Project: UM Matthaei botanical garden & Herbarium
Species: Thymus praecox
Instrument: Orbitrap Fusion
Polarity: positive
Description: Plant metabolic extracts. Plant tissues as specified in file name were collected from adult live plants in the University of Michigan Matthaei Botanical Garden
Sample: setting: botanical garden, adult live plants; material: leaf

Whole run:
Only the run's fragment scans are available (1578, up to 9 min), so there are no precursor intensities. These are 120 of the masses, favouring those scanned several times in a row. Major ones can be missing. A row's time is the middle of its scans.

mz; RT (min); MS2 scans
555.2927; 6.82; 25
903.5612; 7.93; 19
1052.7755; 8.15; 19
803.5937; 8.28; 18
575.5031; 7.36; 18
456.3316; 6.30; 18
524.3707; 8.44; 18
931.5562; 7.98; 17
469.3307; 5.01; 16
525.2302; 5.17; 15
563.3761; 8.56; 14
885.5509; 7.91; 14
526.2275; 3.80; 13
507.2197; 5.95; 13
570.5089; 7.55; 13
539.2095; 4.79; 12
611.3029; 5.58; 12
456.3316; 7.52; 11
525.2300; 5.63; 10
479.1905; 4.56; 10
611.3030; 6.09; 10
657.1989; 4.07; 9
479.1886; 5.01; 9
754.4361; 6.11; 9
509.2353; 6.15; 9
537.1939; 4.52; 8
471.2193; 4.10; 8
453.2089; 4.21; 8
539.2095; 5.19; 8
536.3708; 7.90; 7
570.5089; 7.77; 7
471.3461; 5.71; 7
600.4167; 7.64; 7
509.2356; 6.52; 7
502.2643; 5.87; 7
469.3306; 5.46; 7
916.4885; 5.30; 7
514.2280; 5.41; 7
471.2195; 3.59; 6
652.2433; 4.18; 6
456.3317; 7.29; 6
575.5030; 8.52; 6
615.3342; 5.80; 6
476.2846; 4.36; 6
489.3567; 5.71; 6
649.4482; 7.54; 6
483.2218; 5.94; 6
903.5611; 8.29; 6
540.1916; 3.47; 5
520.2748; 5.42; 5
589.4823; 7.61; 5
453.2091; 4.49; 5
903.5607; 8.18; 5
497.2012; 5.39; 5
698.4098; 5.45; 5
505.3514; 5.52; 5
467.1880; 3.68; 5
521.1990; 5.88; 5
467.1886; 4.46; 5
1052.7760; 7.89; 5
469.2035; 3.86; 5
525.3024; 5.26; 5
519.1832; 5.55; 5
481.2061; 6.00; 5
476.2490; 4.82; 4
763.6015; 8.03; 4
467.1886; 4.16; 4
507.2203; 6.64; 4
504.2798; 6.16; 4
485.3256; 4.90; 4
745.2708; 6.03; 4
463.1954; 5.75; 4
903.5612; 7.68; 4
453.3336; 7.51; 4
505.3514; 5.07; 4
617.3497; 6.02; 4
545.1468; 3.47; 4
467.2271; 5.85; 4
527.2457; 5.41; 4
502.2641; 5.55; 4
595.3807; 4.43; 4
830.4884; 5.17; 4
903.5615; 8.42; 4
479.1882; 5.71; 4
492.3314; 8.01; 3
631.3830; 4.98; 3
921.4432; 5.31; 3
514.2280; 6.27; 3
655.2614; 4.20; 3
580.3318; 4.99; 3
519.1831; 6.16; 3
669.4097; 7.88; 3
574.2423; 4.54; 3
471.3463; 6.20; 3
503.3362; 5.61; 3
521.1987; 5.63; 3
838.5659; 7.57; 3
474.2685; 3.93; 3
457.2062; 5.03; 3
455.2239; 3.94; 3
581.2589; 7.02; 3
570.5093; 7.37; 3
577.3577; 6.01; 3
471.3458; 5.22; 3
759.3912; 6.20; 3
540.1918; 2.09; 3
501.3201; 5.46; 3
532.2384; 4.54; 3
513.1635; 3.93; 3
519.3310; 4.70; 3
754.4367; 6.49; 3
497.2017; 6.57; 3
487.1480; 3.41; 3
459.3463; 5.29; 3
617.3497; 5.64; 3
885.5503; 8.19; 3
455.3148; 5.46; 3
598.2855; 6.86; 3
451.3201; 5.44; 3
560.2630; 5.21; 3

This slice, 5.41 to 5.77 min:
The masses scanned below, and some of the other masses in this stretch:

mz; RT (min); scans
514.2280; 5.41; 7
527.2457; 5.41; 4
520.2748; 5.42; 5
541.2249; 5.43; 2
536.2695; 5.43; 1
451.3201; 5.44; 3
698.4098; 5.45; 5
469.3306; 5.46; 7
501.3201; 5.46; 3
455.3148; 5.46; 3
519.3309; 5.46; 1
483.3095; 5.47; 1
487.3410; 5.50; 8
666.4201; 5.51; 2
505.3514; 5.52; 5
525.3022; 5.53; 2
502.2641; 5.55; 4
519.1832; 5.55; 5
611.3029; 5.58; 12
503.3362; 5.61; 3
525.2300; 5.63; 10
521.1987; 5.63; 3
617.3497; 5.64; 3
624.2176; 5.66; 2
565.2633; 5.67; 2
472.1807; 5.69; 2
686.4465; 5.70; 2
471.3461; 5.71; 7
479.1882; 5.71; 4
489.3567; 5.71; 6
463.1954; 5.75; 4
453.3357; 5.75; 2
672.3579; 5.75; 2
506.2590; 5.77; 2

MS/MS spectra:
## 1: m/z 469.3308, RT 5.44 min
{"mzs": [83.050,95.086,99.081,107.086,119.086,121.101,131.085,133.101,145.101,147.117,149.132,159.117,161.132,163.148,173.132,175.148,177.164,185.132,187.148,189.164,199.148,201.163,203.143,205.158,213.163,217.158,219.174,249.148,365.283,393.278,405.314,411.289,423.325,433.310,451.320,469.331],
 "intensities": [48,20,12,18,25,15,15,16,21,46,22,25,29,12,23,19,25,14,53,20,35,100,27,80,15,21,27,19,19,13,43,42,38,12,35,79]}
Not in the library, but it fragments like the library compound (C=C(C)C1CCC2(C(=O)O)CCC3(C)C(CCC4C5(C)CCC(=O)C(C)(C)C5C(O)CC43C)C12) offset by -2.0157 = -H2. So [M+H]+ of C30H44O4. The link is tentative.
Annotated peaks: 469.331: C30H45O4+ precursor; 451.320: C30H43O3+ loss of H2O; 433.310: C30H41O2+ loss of 2 H2O; 219.174: C15H23O+; 217.158: C15H21O+; 205.158: C14H21O+; 203.143: C14H19O+; 201.163: C15H21+; 199.148: C15H19+; 189.164: C14H21+; 187.148: C14H19+; 185.132: C14H17+; 177.164: C13H21+; 175.148: C13H19+; 173.132: C13H17+; 163.148: C12H19+; 161.132: C12H17+; 159.117: C12H15+; 149.132: C11H17+; 147.117: C11H15+; 145.101: C11H13+; 133.101: C10H13+; 131.085: C10H11+; 121.101: C9H13+; 119.086: C9H11+; 107.086: C8H11+; 95.086: C7H11+

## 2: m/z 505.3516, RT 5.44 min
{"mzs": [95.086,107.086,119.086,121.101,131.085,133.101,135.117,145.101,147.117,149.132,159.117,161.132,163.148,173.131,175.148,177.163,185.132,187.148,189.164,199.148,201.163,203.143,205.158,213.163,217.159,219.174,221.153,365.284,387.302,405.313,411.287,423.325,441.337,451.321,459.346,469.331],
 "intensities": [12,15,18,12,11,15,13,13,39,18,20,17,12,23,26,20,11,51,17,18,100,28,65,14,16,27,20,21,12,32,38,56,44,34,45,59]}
Likely formula C30H48O6 ([M+H]+, ion C30H49O6+). Estimated probability 0.97.
Possible structures for C30H48O6 [M+H]+ (probability): Myrianthic acid, CC1CCC2(C(=O)O)CCC3(C)C(=CCC4C5(C)CC(O)C(O)C(C)(CO)C5CCC43C)C2C1(C)O (0.15); Arjungenin, CC1(C)CCC2(C(=O)O)CCC3(C)C(=CCC4C5(C)CC(O)C(O)C(C)(CO)C5CCC43C)C2C1O (0.10); 1,2,3,19-Tetrahydroxyurs-12-en-28-oic acid, CC1CCC2(C(=O)O)CCC3(C)C(=CCC4C5(C)C(O)C(O)C(O)C(C)(C)C5CCC43C)C2C1(C)O (0.04); other (0.71)
Annotated peaks: 469.331: C30H45O4+ loss of 2 H2O; 459.346: C29H47O4+ loss of CH2O2; 451.321: C30H43O3+ loss of 3 H2O; 441.337: C29H45O3+ loss of CH2O2 + H2O; 219.174: C15H23O+; 217.159: C15H21O+; 205.158: C14H21O+; 203.143: C14H19O+; 201.163: C15H21+; 199.148: C15H19+; 189.164: C14H21+; 187.148: C14H19+; 185.132: C14H17+; 177.163: C13H21+; 175.148: C13H19+; 163.148: C12H19+; 161.132: C12H17+; 159.117: C12H15+; 149.132: C11H17+; 147.117: C11H15+; 145.101: C11H13+; 135.117: C10H15+; 133.101: C10H13+; 131.085: C10H11+; 121.101: C9H13+; 119.086: C9H11+; 107.086: C8H11+; 95.086: C7H11+

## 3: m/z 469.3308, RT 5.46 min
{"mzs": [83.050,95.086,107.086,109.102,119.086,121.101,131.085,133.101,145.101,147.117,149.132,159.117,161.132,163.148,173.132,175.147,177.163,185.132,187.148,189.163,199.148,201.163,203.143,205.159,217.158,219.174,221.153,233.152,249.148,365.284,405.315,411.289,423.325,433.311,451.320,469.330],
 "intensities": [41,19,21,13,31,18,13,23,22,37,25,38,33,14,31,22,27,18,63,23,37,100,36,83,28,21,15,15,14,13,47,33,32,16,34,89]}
Comes out with scan 2, and together they fit one molecule, C30H48O6, as [M+H]+ there and [M+H-2H2O]+ here. The ion is then C30H45O4+.
Annotated peaks: 469.330: C30H45O4+ precursor; 451.320: C30H43O3+ loss of H2O; 433.311: C30H41O2+ loss of 2 H2O; 411.289: C27H39O3+ loss of C3H6O; 405.315: C29H41O+ loss of CH2O2 + H2O; 365.284: C26H37O+; 219.174: C15H23O+; 205.159: C14H21O+; 199.148: C15H19+; 187.148: C14H19+; 185.132: C14H17+; 177.163: C13H21+; 173.132: C13H17+; 163.148: C12H19+; 161.132: C12H17+; 159.117: C12H15+; 149.132: C11H17+; 147.117: C11H15+; 145.101: C11H13+; 133.101: C10H13+; 131.085: C10H11+; 121.101: C9H13+; 119.086: C9H11+; 109.102: C8H13+; 107.086: C8H11+; 95.086: C7H11+; 83.050: C5H7O+

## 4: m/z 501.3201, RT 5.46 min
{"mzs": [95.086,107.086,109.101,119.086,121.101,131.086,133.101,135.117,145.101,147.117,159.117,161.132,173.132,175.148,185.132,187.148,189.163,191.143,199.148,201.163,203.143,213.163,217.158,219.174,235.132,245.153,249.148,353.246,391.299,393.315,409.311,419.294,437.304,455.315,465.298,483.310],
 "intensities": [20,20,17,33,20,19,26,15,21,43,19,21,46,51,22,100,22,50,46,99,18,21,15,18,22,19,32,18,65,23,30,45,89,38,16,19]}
Likely formula C30H44O6 ([M+H]+, ion C30H45O6+). Estimated probability 0.87.
Annotated peaks: 455.315: C29H43O4+ loss of CH2O2; 409.311: C28H41O2+ loss of C2H4O4; 393.315: C28H41O+; 391.299: C28H39O+; 249.148: C15H21O3+; 213.163: C16H21+; 203.143: C14H19O+; 201.163: C15H21+; 199.148: C15H19+; 191.143: C13H19O+; 189.163: C14H21+; 187.148: C14H19+; 185.132: C14H17+; 175.148: C13H19+; 173.132: C13H17+; 161.132: C12H17+; 159.117: C12H15+; 147.117: C11H15+; 145.101: C11H13+; 135.117: C10H15+; 133.101: C10H13+; 131.086: C10H11+; 121.101: C9H13+; 119.086: C9H11+; 109.101: C8H13+; 107.086: C8H11+; 95.086: C7H11+

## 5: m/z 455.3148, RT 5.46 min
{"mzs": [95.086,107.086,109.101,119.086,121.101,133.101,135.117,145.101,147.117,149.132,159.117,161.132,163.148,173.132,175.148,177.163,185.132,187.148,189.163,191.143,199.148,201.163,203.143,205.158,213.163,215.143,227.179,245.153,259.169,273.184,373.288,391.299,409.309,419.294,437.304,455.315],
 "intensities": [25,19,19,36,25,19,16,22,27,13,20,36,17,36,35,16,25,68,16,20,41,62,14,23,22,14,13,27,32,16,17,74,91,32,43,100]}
Composition C29H43O4+; not identified further. Possibly formed in the source. Estimated probability 1.00.
Annotated peaks: 455.315: C29H43O4+ precursor; 419.294: C29H39O2+ loss of 2 H2O; 273.184: C18H25O2+; 215.143: C15H19O+; 205.158: C14H21O+; 203.143: C14H19O+; 201.163: C15H21+; 199.148: C15H19+; 191.143: C13H19O+; 189.163: C14H21+; 187.148: C14H19+; 185.132: C14H17+; 177.163: C13H21+; 175.148: C13H19+; 173.132: C13H17+; 163.148: C12H19+; 161.132: C12H17+; 159.117: C12H15+; 149.132: C11H17+; 147.117: C11H15+; 145.101: C11H13+; 135.117: C10H15+; 133.101: C10H13+; 121.101: C9H13+; 119.086: C9H11+; 109.101: C8H13+; 107.086: C8H11+; 95.086: C7H11+

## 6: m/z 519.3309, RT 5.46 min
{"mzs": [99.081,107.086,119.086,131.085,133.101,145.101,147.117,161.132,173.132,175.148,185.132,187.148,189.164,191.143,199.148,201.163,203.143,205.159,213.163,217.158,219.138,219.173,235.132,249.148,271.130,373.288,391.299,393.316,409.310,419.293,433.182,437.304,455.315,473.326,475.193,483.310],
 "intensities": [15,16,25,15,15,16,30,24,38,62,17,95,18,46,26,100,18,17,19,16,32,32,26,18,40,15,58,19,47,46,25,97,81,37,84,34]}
Likely CC1(C)CCC2(C(=O)O)CCC3(C)C(=CCC4C5(C)CC(O)C(O)C(C)(C(=O)O)C5CCC43C)C2C1O or a close isomer (C30H46O7, [M+H]+). Estimated probability 0.71. Likely class: Prenol lipids.
Annotated peaks: 483.310: C30H43O5+ loss of 2 H2O; 473.326: C29H45O5+ loss of CH2O2; 455.315: C29H43O4+ loss of CH2O2 + H2O; 437.304: C29H41O3+; 409.310: C28H41O2+; 393.316: C28H41O+; 219.138: C14H19O2+; 217.158: C15H21O+; 213.163: C16H21+; 205.159: C14H21O+; 203.143: C14H19O+; 201.163: C15H21+; 199.148: C15H19+; 191.143: C13H19O+; 189.164: C14H21+; 187.148: C14H19+; 185.132: C14H17+; 175.148: C13H19+; 173.132: C13H17+; 161.132: C12H17+; 147.117: C11H15+; 145.101: C11H13+; 133.101: C10H13+; 131.085: C10H11+; 119.086: C9H11+; 107.086: C8H11+; 99.081: C6H11O+

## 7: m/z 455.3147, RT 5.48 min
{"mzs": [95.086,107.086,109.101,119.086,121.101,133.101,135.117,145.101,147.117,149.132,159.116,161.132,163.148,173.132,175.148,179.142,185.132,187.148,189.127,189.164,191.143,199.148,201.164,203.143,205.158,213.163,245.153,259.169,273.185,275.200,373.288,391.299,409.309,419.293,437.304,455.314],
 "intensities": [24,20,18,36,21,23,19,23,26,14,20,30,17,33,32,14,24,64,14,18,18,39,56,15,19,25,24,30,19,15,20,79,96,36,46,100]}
Composition C29H43O4+; not identified further. Possibly formed in the source. Estimated probability 1.00.
Annotated peaks: 455.314: C29H43O4+ precursor; 275.200: C18H27O2+; 273.185: C18H25O2+; 213.163: C16H21+; 205.158: C14H21O+; 203.143: C14H19O+; 201.164: C15H21+; 199.148: C15H19+; 191.143: C13H19O+; 189.164: C14H21+; 189.127: C13H17O+; 187.148: C14H19+; 185.132: C14H17+; 175.148: C13H19+; 173.132: C13H17+; 163.148: C12H19+; 161.132: C12H17+; 159.116: C12H15+; 149.132: C11H17+; 147.117: C11H15+; 145.101: C11H13+; 135.117: C10H15+; 133.101: C10H13+; 121.101: C9H13+; 119.086: C9H11+; 109.101: C8H13+; 107.086: C8H11+; 95.086: C7H11+

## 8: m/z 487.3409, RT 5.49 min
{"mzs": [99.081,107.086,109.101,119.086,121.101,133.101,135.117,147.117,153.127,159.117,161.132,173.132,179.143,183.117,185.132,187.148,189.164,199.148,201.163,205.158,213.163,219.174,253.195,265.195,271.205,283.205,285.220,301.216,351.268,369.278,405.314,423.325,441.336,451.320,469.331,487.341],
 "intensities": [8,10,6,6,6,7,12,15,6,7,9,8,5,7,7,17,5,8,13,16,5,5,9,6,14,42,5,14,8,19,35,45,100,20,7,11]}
Comes out with scan 2, and together they fit one molecule, C30H48O6, as [M+H]+ there and [M+H-H2O]+ here. That would make the ion C30H47O5+.
Annotated peaks: 487.341: C30H47O5+ precursor; 469.331: C30H45O4+ loss of H2O; 451.320: C30H43O3+ loss of 2 H2O; 441.336: C29H45O3+ loss of CH2O2; 369.278: C25H37O2+; 351.268: C25H35O+; 301.216: C20H29O2+; 283.205: C20H27O+; 265.195: C20H25+; 213.163: C16H21+; 205.158: C14H21O+; 201.163: C15H21+; 199.148: C15H19+; 189.164: C14H21+; 187.148: C14H19+; 185.132: C14H17+; 183.117: C14H15+; 179.143: C12H19O+; 173.132: C13H17+; 161.132: C12H17+; 159.117: C12H15+; 153.127: C10H17O+; 147.117: C11H15+; 135.117: C10H15+; 133.101: C10H13+; 121.101: C9H13+; 119.086: C9H11+; 109.101: C8H13+; 107.086: C8H11+; 99.081: C6H11O+

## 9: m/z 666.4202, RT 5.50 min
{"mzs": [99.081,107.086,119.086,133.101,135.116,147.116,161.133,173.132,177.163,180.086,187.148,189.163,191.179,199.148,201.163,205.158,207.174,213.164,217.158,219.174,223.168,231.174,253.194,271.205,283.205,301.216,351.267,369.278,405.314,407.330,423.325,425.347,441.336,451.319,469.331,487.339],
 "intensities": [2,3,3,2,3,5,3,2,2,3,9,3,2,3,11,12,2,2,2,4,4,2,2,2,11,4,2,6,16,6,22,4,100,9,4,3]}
Likely formula C36H56O10 ([M+NH4]+, ion C36H60NO10+). Estimated probability 0.95.
Annotated peaks: 441.336: C29H45O3+; 301.216: C20H29O2+; 283.205: C20H27O+; 219.174: C15H23O+; 205.158: C14H21O+; 201.163: C15H21+; 187.148: C14H19+; 147.116: C11H15+

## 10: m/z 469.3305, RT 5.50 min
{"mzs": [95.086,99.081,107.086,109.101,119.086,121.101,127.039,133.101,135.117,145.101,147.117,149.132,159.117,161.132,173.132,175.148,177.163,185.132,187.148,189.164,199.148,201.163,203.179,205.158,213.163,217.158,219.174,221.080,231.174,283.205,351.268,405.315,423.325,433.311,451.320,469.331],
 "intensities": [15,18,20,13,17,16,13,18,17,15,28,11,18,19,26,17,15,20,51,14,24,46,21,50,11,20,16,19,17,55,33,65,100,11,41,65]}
Appears at about the same time as scan 2, and together they fit one molecule, C30H48O6, as [M+H]+ there and [M+H-2H2O]+ here. The ion is then C30H45O4+.
Annotated peaks: 469.331: C30H45O4+ precursor; 433.311: C30H41O2+ loss of 2 H2O; 405.315: C29H41O+ loss of CH2O2 + H2O; 283.205: C20H27O+; 221.080: C12H13O4+; 219.174: C15H23O+; 217.158: C15H21O+; 205.158: C14H21O+; 203.179: C15H23+; 201.163: C15H21+; 199.148: C15H19+; 189.164: C14H21+; 187.148: C14H19+; 185.132: C14H17+; 177.163: C13H21+; 175.148: C13H19+; 173.132: C13H17+; 161.132: C12H17+; 159.117: C12H15+; 149.132: C11H17+; 147.117: C11H15+; 145.101: C11H13+; 135.117: C10H15+; 133.101: C10H13+; 127.039: C6H7O3+; 121.101: C9H13+; 119.086: C9H11+; 109.101: C8H13+; 107.086: C8H11+; 99.081: C6H11O+; 95.086: C7H11+

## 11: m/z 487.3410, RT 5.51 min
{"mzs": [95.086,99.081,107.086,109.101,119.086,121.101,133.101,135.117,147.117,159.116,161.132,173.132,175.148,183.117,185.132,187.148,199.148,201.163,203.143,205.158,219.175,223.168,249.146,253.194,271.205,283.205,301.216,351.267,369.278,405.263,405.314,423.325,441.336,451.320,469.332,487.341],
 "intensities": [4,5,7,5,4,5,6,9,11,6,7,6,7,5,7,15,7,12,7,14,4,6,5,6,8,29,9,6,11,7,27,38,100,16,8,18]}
Appears at about the same time as scan 2, and together they fit one molecule, C30H48O6, as [M+H]+ there and [M+H-H2O]+ here. The ion is then C30H47O5+.
Annotated peaks: 487.341: C30H47O5+ precursor; 469.332: C30H45O4+ loss of H2O; 441.336: C29H45O3+ loss of CH2O2; 369.278: C25H37O2+; 301.216: C20H29O2+; 271.205: C19H27O+; 219.175: C15H23O+; 205.158: C14H21O+; 203.143: C14H19O+; 201.163: C15H21+; 199.148: C15H19+; 187.148: C14H19+; 185.132: C14H17+; 183.117: C14H15+; 175.148: C13H19+; 173.132: C13H17+; 161.132: C12H17+; 159.116: C12H15+; 147.117: C11H15+; 135.117: C10H15+; 133.101: C10H13+; 121.101: C9H13+; 119.086: C9H11+; 109.101: C8H13+; 107.086: C8H11+; 99.081: C6H11O+; 95.086: C7H11+

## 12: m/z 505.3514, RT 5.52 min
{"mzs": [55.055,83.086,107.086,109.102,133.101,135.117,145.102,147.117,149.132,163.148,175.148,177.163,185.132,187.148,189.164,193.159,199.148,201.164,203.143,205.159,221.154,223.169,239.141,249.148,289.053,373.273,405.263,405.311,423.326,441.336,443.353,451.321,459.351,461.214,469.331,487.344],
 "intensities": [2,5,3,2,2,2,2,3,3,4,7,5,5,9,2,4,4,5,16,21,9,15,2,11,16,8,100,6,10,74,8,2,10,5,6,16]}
Composition C30H49O6+; not identified further. Estimated probability 1.00.
Annotated peaks: 487.344: C30H47O5+ loss of H2O; 469.331: C30H45O4+ loss of 2 H2O; 443.353: C29H47O3+ loss of CH2O3; 441.336: C29H45O3+ loss of CH2O2 + H2O; 423.326: C29H43O2+; 405.263: C24H37O5+; 249.148: C15H21O3+; 223.169: C14H23O2+; 221.154: C14H21O2+; 205.159: C14H21O+; 203.143: C14H19O+; 201.164: C15H21+; 199.148: C15H19+; 187.148: C14H19+; 185.132: C14H17+; 177.163: C13H21+; 175.148: C13H19+; 83.086: C6H11+

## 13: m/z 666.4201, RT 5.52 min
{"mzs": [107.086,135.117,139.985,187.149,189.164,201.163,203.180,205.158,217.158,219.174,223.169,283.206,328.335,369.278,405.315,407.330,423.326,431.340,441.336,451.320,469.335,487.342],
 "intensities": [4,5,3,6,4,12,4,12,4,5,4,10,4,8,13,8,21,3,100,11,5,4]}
Likely formula C36H56O10 ([M+NH4]+, ion C36H60NO10+). Estimated probability 0.97.
Annotated peaks: 441.336: C29H45O3+; 423.326: C29H43O2+; 407.330: C29H43O+; 369.278: C25H37O2+; 283.206: C20H27O+; 223.169: C14H23O2+; 217.158: C15H21O+; 205.158: C14H21O+; 203.180: C15H23+; 189.164: C14H21+; 187.149: C14H19+; 135.117: C10H15+

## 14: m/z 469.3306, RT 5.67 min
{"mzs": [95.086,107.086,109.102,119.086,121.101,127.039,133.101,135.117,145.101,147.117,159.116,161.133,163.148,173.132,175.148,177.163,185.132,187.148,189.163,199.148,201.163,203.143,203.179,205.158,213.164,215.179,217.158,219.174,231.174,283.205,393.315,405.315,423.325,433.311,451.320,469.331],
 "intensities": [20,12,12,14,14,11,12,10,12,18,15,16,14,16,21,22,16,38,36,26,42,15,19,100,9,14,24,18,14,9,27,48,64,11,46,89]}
This mass peaks at the same time as that of scan 2, and together they fit one molecule, C30H48O6, as [M+H]+ there and [M+H-2H2O]+ here. That would make the ion C30H45O4+.
Annotated peaks: 469.331: C30H45O4+ precursor; 451.320: C30H43O3+ loss of H2O; 433.311: C30H41O2+ loss of 2 H2O; 405.315: C29H41O+ loss of CH2O2 + H2O; 393.315: C28H41O+ loss of C2H4O3; 283.205: C20H27O+; 219.174: C15H23O+; 213.164: C16H21+; 205.158: C14H21O+; 203.179: C15H23+; 203.143: C14H19O+; 201.163: C15H21+; 199.148: C15H19+; 189.163: C14H21+; 187.148: C14H19+; 185.132: C14H17+; 177.163: C13H21+; 175.148: C13H19+; 173.132: C13H17+; 163.148: C12H19+; 161.133: C12H17+; 159.116: C12H15+; 147.117: C11H15+; 145.101: C11H13+; 135.117: C10H15+; 133.101: C10H13+; 127.039: C6H7O3+; 121.101: C9H13+; 119.086: C9H11+; 109.102: C8H13+; 107.086: C8H11+; 95.086: C7H11+

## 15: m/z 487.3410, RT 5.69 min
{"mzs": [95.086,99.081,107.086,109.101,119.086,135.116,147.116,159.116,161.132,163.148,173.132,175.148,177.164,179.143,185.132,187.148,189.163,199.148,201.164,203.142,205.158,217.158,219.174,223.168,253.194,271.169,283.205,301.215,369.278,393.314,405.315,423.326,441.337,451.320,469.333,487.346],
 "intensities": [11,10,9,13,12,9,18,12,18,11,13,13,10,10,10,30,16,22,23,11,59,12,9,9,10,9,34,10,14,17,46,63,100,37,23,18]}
This mass peaks at the same time as that of scan 2, and together they fit one molecule, C30H48O6, as [M+H]+ there and [M+H-H2O]+ here. So this ion is probably C30H47O5+.
Annotated peaks: 487.346: C30H47O5+ precursor; 469.333: C30H45O4+ loss of H2O; 451.320: C30H43O3+ loss of 2 H2O; 441.337: C29H45O3+ loss of CH2O2; 423.326: C29H43O2+ loss of CH2O2 + H2O; 405.315: C29H41O+; 271.169: C18H23O2+; 219.174: C15H23O+; 205.158: C14H21O+; 201.164: C15H21+; 199.148: C15H19+; 189.163: C14H21+; 185.132: C14H17+; 179.143: C12H19O+; 177.164: C13H21+; 175.148: C13H19+; 163.148: C12H19+; 147.116: C11H15+; 135.116: C10H15+; 119.086: C9H11+; 109.101: C8H13+; 107.086: C8H11+; 99.081: C6H11O+; 95.086: C7H11+

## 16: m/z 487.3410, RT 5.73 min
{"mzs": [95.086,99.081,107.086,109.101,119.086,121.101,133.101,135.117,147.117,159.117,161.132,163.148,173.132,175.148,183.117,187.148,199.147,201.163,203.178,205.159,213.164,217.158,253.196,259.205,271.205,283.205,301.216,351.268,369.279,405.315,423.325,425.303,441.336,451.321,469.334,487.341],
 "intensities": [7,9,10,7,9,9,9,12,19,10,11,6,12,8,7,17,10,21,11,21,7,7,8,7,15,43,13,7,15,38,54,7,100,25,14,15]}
This mass peaks at the same time as that of scan 2, and the two masses fit one molecule, C30H48O6, as [M+H]+ there and [M+H-H2O]+ here. The ion is then C30H47O5+.
Annotated peaks: 487.341: C30H47O5+ precursor; 469.334: C30H45O4+ loss of H2O; 451.321: C30H43O3+ loss of 2 H2O; 441.336: C29H45O3+ loss of CH2O2; 405.315: C29H41O+; 369.279: C25H37O2+; 351.268: C25H35O+; 301.216: C20H29O2+; 283.205: C20H27O+; 259.205: C18H27O+; 253.196: C19H25+; 217.158: C15H21O+; 213.164: C16H21+; 205.159: C14H21O+; 201.163: C15H21+; 187.148: C14H19+; 183.117: C14H15+; 175.148: C13H19+; 173.132: C13H17+; 163.148: C12H19+; 161.132: C12H17+; 159.117: C12H15+; 147.117: C11H15+; 135.117: C10H15+; 133.101: C10H13+; 121.101: C9H13+; 119.086: C9H11+; 109.101: C8H13+; 107.086: C8H11+; 99.081: C6H11O+; 95.086: C7H11+

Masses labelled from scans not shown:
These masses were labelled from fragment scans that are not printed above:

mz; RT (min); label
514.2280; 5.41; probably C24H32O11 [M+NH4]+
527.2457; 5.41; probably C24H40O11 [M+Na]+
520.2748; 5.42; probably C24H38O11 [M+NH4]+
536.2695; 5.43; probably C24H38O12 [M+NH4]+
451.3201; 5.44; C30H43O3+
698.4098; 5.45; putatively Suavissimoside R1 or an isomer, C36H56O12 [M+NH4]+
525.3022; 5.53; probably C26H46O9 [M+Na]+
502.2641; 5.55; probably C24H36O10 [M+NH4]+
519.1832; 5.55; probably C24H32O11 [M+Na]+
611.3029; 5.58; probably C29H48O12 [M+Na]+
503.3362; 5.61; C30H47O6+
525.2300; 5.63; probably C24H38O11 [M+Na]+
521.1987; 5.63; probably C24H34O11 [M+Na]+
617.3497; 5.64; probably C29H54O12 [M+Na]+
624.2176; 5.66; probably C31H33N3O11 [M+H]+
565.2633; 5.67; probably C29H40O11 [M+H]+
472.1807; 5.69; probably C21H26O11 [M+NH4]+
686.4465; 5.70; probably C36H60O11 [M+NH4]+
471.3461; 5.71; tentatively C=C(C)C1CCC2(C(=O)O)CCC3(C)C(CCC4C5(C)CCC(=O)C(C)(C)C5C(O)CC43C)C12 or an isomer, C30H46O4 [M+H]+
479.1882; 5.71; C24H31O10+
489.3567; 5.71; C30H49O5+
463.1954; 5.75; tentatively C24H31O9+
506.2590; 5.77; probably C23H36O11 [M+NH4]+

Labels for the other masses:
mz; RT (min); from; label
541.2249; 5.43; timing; probably [M+Na]+ of the molecule that gives 536.2695 (C24H38O12)
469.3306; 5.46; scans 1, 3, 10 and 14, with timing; probably [M+H-2H2O]+ of the molecule that gives 505.3514 (C30H48O6)
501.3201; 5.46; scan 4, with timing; probably [M+H-H2O]+ of the molecule that gives 519.3309 (C30H46O7)
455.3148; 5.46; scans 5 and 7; C29H43O4+
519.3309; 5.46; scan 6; likely CC1(C)CCC2(C(=O)O)CCC3(C)C(=CCC4C5(C)CC(O)C(O)C(C)(C(=O)O)C5CCC43C)C2C1O or an isomer, C30H46O7 [M+H]+
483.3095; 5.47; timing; probably [M+H-2H2O]+ of the molecule that gives 519.3309 (C30H46O7)
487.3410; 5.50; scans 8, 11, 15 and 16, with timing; probably [M+H-H2O]+ of the molecule that gives 505.3514 (C30H48O6)
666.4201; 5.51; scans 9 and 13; probably C36H56O10 [M+NH4]+
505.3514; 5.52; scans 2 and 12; probably C30H48O6 [M+H]+
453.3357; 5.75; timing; probably [M+H-H2O]+ of the molecule that gives 471.3461 (C30H46O4)
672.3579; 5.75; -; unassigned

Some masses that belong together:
- At 5.43 min, 2 masses probably come from one molecule, C24H38O12: 536.2695 [M+NH4]+ and 541.2249 [M+Na]+.
- At 5.46 min, 3 masses probably come from one molecule, likely CC1(C)CCC2(C(=O)O)CCC3(C)C(=CCC4C5(C)CC(O)C(O)C(C)(C(=O)O)C5CCC43C)C2C1O or an isomer (C30H46O7): 519.3309 [M+H]+, 501.3201 [M+H-H2O]+ and 483.3095 [M+H-2H2O]+.
- At 5.52 min, 3 masses probably come from one molecule, C30H48O6: 505.3514 [M+H]+, 487.3410 [M+H-H2O]+ and 469.3306 [M+H-2H2O]+.
- At 5.71 min, 2 masses probably come from one molecule, tentatively C=C(C)C1CCC2(C(=O)O)CCC3(C)C(CCC4C5(C)CCC(=O)C(C)(C)C5C(O)CC43C)C12 or an isomer (C30H46O4): 471.3461 [M+H]+ and 453.3357 [M+H-H2O]+.